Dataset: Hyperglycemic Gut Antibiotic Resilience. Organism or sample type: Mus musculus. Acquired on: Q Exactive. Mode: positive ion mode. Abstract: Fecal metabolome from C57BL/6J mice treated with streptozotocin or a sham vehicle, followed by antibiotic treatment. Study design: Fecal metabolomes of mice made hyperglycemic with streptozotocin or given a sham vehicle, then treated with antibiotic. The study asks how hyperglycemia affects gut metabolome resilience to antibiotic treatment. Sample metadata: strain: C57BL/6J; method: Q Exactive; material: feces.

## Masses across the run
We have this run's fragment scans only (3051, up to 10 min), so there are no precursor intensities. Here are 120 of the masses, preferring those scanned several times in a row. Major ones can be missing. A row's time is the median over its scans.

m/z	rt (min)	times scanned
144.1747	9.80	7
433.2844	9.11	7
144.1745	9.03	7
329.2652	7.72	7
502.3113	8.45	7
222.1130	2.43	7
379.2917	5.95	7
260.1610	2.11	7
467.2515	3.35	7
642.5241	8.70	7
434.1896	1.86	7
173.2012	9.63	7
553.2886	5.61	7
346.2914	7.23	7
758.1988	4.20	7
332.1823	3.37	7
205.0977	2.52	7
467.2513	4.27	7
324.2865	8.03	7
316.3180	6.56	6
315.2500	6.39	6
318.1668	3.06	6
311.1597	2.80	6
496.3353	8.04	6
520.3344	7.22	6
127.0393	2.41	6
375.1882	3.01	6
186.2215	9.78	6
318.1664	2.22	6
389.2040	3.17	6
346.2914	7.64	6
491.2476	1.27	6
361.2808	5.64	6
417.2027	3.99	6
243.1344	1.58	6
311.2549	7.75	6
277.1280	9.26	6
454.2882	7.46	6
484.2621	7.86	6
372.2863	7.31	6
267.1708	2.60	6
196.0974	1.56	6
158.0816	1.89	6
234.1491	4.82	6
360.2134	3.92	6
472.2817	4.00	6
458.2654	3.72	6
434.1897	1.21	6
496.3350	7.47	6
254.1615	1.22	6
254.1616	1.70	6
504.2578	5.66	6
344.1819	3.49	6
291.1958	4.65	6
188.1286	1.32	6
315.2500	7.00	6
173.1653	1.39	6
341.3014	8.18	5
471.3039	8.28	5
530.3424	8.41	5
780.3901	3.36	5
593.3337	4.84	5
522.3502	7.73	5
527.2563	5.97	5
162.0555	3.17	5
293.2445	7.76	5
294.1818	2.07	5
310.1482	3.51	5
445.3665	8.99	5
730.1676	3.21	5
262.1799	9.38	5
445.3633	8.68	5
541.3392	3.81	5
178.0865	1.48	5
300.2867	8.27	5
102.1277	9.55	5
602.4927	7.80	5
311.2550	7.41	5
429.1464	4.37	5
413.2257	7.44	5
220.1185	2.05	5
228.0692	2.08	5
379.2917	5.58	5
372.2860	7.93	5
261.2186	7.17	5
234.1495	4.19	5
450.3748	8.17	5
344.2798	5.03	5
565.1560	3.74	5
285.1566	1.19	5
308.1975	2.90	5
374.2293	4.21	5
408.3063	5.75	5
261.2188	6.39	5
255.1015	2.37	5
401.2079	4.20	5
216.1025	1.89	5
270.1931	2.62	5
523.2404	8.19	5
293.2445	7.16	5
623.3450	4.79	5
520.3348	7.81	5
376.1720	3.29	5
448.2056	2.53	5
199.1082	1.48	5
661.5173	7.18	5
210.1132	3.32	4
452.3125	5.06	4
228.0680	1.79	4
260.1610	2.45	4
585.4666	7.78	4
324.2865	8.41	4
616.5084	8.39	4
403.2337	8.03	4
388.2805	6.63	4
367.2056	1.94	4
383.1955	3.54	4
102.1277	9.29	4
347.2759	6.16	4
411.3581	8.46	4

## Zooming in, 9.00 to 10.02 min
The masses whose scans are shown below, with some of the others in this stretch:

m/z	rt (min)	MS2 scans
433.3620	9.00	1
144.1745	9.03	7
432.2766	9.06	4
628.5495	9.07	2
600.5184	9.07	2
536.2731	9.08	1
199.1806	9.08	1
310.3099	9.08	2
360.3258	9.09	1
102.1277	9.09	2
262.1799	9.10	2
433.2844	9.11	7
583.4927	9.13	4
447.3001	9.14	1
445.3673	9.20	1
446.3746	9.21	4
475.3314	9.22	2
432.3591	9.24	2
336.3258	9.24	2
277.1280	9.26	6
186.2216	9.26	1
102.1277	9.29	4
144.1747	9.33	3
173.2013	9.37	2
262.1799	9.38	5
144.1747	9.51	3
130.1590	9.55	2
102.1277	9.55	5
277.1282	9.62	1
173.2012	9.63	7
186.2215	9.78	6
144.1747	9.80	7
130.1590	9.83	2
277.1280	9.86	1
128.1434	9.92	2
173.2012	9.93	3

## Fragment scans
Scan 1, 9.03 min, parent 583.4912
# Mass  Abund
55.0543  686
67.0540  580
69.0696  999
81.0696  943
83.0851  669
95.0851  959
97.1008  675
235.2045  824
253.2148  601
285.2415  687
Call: Tentative composition C35H67O6+. Another ion of the same compound would help confirm this.
Fragment ions:
- 55.0543: C4H7+
- 67.0540: C5H7+
- 69.0696: C5H9+
- 81.0696: C6H9+
- 83.0851: C6H11+
- 95.0851: C7H11+
- 97.1008: C7H13+
- 235.2045: C16H27O+
- 253.2148: C16H29O2+
- 285.2415: C17H33O3+

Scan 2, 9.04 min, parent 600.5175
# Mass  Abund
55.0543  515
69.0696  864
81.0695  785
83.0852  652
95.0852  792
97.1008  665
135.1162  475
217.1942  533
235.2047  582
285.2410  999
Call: Tentative composition C35H70NO6+.
Fragment ions:
- 55.0543: C4H7+
- 69.0696: C5H9+
- 81.0695: C6H9+
- 83.0852: C6H11+
- 95.0852: C7H11+
- 97.1008: C7H13+
- 135.1162: C10H15+
- 217.1942: C16H25+
- 235.2047: C16H27O+
- 285.2410: C17H33O3+

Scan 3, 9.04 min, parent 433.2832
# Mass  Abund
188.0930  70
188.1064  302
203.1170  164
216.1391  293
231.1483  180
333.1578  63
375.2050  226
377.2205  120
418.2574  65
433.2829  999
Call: [M+H]+ of C28H36N2O2, probably CCOc1ccc2c(c1)C(C)=CC(C)(C)N2c1cc(OCC)cc2c1NC(C)(C)C=C2C.
Fragment ions:
- 188.1064: C12H14NO+
- 203.1170: C12H15N2O+
- 216.1391: C14H18NO+
- 231.1483: C14H19N2O+
- 333.1578: C21H21N2O2+
- 375.2050: C24H27N2O2+
- 377.2205: C24H29N2O2+
- 433.2829: C28H37N2O2+ (precursor)
Possible structures for C28H36N2O2 [M+H]+ (probability):
- CCOc1ccc2c(c1)C(C)=CC(C)(C)N2c1cc(OCC)cc2c1NC(C)(C)C=C2C (80%)
- not listed (20%)

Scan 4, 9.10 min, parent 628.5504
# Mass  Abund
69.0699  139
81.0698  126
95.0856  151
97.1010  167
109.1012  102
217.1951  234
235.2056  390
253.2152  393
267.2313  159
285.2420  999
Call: Tentative composition C37H74NO6+.
Fragment ions:
- 69.0699: C5H9+
- 81.0698: C6H9+
- 95.0856: C7H11+
- 97.1010: C7H13+
- 109.1012: C8H13+
- 217.1951: C16H25+
- 235.2056: C16H27O+
- 253.2152: C16H29O2+
- 267.2313: C17H31O2+
- 285.2420: C17H33O3+

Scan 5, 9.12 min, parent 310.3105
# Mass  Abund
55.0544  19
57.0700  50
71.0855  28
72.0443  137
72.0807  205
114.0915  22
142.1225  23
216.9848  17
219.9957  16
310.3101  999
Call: Likely 1-Hexadecanoylpyrrolidine, CCCCCCCCCCCCCCCC(=O)N1CCCC1 or a close isomer (C20H39NO, [M+H]+).
Fragment ions:
- 55.0544: C4H7+
- 57.0700: C4H9+
- 71.0855: C5H11+
- 72.0443: C3H6NO+
- 72.0807: C4H10N+
- 114.0915: C6H12NO+
- 142.1225: C8H16NO+
- 310.3101: C20H40NO+ (precursor)

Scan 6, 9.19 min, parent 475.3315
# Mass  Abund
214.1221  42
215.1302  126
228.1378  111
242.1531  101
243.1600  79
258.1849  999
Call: Formula candidates: C31H43N2O2+, score 0.20. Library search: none.

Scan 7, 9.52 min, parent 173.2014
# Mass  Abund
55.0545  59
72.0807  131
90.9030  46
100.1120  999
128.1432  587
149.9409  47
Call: Ion C10H25N2+, likely [M+H]+ of C10H24N2; structure open.
Fragment ions:
- 55.0545: C4H7+
- 72.0807: C4H10N+
- 100.1120: C6H14N+
- 128.1432: C8H18N+

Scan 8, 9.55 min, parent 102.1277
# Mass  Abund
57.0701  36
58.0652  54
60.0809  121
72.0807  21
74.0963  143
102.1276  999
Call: The ion is C6H16N+.
Fragment ions:
- 57.0701: C4H9+
- 58.0652: C3H8N+
- 60.0809: C3H10N+
- 72.0807: C4H10N+
- 74.0963: C4H12N+
- 102.1276: C6H16N+ (precursor)

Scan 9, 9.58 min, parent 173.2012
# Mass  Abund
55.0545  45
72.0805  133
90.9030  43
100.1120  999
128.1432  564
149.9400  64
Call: Ion C10H25N2+, likely [M+H]+ of C10H24N2; structure open.
Fragment ions:
- 55.0545: C4H7+
- 72.0805: C4H10N+
- 100.1120: C6H14N+
- 128.1432: C8H18N+

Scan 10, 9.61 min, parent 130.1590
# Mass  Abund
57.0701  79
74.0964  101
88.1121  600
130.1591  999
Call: The ion is C8H20N+. Possibly formed in the source.
Fragment ions:
- 57.0701: C4H9+
- 74.0964: C4H12N+
- 88.1121: C5H14N+
- 130.1591: C8H20N+ (precursor)

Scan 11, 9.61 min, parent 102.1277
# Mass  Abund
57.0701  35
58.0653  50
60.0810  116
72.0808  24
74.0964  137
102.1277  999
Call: The ion is C6H16N+. Class: Organonitrogen compounds.
Fragment ions:
- 57.0701: C4H9+
- 58.0653: C3H8N+
- 60.0810: C3H10N+
- 72.0808: C4H10N+
- 74.0964: C4H12N+
- 102.1277: C6H16N+ (precursor)

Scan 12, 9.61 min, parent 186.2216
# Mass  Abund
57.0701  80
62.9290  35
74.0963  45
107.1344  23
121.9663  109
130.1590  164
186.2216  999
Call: The ion is C12H28N+.
Fragment ions:
- 57.0701: C4H9+
- 74.0963: C4H12N+
- 130.1590: C8H20N+
- 186.2216: C12H28N+ (precursor)

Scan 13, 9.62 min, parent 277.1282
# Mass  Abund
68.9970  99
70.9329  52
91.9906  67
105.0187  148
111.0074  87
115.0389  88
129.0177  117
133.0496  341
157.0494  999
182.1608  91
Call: Triethyl citrate, C12H20O7, [M+H]+, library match (level 2). SMILES CCOC(=O)CC(O)(CC(=O)OCC)C(=O)OCC A positional isomer or stereoisomer could give the same spectrum.
Fragment ions:
- 68.9970: C3HO2+
- 105.0187: C3H5O4+
- 111.0074: C5H3O3+
- 115.0389: C5H7O3+
- 129.0177: C5H5O4+
- 133.0496: C5H9O4+
- 157.0494: C7H9O4+

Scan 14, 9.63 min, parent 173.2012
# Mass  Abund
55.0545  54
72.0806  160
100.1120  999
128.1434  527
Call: Ion C10H25N2+, likely [M+H]+ of C10H24N2; structure open. Class: Organonitrogen compounds.
Fragment ions:
- 55.0545: C4H7+
- 72.0806: C4H10N+
- 100.1120: C6H14N+
- 128.1434: C8H18N+

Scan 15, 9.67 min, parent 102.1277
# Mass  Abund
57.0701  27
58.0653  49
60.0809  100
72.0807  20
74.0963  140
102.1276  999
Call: The ion is C6H16N+.
Fragment ions:
- 57.0701: C4H9+
- 58.0653: C3H8N+
- 60.0809: C3H10N+
- 72.0807: C4H10N+
- 74.0963: C4H12N+
- 102.1276: C6H16N+ (precursor)

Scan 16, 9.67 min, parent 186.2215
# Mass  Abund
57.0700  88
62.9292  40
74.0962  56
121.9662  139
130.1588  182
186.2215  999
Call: The ion is C12H28N+.
Fragment ions:
- 57.0700: C4H9+
- 74.0962: C4H12N+
- 130.1588: C8H20N+
- 186.2215: C12H28N+ (precursor)

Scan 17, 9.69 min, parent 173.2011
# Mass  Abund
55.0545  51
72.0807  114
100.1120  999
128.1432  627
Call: Ion C10H25N2+, likely [M+H]+ of C10H24N2; structure open.
Fragment ions:
- 55.0545: C4H7+
- 72.0807: C4H10N+
- 100.1120: C6H14N+
- 128.1432: C8H18N+

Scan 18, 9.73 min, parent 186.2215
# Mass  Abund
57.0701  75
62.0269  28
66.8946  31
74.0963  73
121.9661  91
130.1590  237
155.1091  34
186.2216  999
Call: The ion is C12H28N+.
Fragment ions:
- 57.0701: C4H9+
- 74.0963: C4H12N+
- 130.1590: C8H20N+
- 186.2216: C12H28N+ (precursor)

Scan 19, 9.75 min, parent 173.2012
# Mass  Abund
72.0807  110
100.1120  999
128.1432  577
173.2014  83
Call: Ion C10H25N2+, likely [M+H]+ of C10H24N2; structure open. Class: Organonitrogen compounds.
Fragment ions:
- 72.0807: C4H10N+
- 100.1120: C6H14N+
- 128.1432: C8H18N+
- 173.2014: C10H25N2+ (precursor)

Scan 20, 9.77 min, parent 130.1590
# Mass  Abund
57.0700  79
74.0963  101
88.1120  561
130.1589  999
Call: The ion is C8H20N+. A better scan would help confirm this.
Fragment ions:
- 57.0700: C4H9+
- 74.0963: C4H12N+
- 88.1120: C5H14N+
- 130.1589: C8H20N+ (precursor)

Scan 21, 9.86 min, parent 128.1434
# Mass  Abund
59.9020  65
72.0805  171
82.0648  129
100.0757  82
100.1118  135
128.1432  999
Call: The ion is C8H18N+.
Fragment ions:
- 72.0805: C4H10N+
- 100.1118: C6H14N+
- 128.1432: C8H18N+ (precursor)

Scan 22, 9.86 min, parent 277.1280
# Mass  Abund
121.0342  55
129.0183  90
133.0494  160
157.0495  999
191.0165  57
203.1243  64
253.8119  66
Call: Triethyl citrate, CCOC(=O)CC(O)(CC(=O)OCC)C(=O)OCC; C12H20O7, [M+H]+. No standard was run. Class: Carboxylic acids and derivatives.
Fragment ions:
- 129.0183: C5H5O4+
- 133.0494: C5H9O4+
- 157.0495: C7H9O4+
- 191.0165: C6H7O7+
Possible structures for C12H20O7 [M+H]+ (probability):
- Triethyl citrate, CCOC(=O)CC(O)(CC(=O)OCC)C(=O)OCC (91%)
- not listed (9%)

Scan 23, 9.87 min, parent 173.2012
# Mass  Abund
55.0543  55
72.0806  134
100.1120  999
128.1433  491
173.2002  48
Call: Ion C10H25N2+, likely [M+H]+ of C10H24N2; structure open.
Fragment ions:
- 55.0543: C4H7+
- 72.0806: C4H10N+
- 100.1120: C6H14N+
- 128.1433: C8H18N+
- 173.2002: C10H25N2+ (precursor)

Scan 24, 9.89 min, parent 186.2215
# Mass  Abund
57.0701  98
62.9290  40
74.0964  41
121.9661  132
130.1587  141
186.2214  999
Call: The ion is C12H28N+.
Fragment ions:
- 57.0701: C4H9+
- 74.0964: C4H12N+
- 130.1587: C8H20N+
- 186.2214: C12H28N+ (precursor)

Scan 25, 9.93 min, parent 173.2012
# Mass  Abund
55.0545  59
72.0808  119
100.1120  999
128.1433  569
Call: Ion C10H25N2+, likely [M+H]+ of C10H24N2; structure open.
Fragment ions:
- 55.0545: C4H7+
- 72.0808: C4H10N+
- 100.1120: C6H14N+
- 128.1433: C8H18N+

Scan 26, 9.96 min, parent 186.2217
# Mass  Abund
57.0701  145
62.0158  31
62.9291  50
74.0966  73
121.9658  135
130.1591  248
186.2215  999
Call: The ion is C12H28N+.
Fragment ions:
- 57.0701: C4H9+
- 74.0966: C4H12N+
- 130.1591: C8H20N+
- 186.2215: C12H28N+ (precursor)

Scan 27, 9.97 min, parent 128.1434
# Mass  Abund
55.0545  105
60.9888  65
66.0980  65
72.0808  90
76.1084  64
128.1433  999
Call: Ion C8H18N+, likely [M+H]+ of C8H17N; structure open.
Fragment ions:
- 55.0545: C4H7+
- 72.0808: C4H10N+
- 128.1433: C8H18N+ (precursor)

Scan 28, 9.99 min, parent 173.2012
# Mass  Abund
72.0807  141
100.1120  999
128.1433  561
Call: Ion C10H25N2+, likely [M+H]+ of C10H24N2; structure open.
Fragment ions:
- 72.0807: C4H10N+
- 100.1120: C6H14N+
- 128.1433: C8H18N+

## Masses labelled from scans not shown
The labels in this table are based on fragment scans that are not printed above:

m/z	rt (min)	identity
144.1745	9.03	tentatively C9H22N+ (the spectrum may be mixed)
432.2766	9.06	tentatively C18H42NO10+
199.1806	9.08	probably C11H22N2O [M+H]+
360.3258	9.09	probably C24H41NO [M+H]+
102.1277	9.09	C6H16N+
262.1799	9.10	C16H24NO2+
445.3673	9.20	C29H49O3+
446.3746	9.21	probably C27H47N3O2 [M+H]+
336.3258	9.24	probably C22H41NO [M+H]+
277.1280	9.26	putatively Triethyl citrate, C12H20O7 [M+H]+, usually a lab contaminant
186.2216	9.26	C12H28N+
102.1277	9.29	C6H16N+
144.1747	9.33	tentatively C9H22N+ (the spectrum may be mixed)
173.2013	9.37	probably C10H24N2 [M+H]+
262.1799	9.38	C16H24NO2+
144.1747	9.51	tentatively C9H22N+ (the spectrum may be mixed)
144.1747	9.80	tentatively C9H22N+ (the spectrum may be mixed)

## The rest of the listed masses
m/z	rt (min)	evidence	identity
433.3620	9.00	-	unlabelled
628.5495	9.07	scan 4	tentatively C37H74NO6+
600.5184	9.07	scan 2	tentatively C35H70NO6+
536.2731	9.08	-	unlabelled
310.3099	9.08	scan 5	likely 1-Hexadecanoylpyrrolidine or an isomer, C20H39NO [M+H]+
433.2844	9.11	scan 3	likely CCOc1ccc2c(c1)C(C)=CC(C)(C)N2c1cc(OCC)cc2c1NC(C)(C)C=C2C, C28H36N2O2 [M+H]+, usually a lab contaminant
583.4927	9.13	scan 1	tentatively C35H67O6+
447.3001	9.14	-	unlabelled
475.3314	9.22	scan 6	unlabelled
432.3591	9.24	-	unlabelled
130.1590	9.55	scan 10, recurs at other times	C8H20N+ (perhaps background, or a peak's tail)
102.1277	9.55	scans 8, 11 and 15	C6H16N+
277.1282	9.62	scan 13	putatively Triethyl citrate, C12H20O7 [M+H]+, usually a lab contaminant
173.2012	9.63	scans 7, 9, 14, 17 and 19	probably C10H24N2 [M+H]+
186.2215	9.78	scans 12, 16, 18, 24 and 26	C12H28N+
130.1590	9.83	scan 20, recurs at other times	probably C8H20N+ (perhaps background, or a peak's tail)
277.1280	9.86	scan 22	Triethyl citrate, C12H20O7 [M+H]+, usually a lab contaminant
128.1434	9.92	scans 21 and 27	probably C8H17N [M+H]+
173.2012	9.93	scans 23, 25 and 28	probably C10H24N2 [M+H]+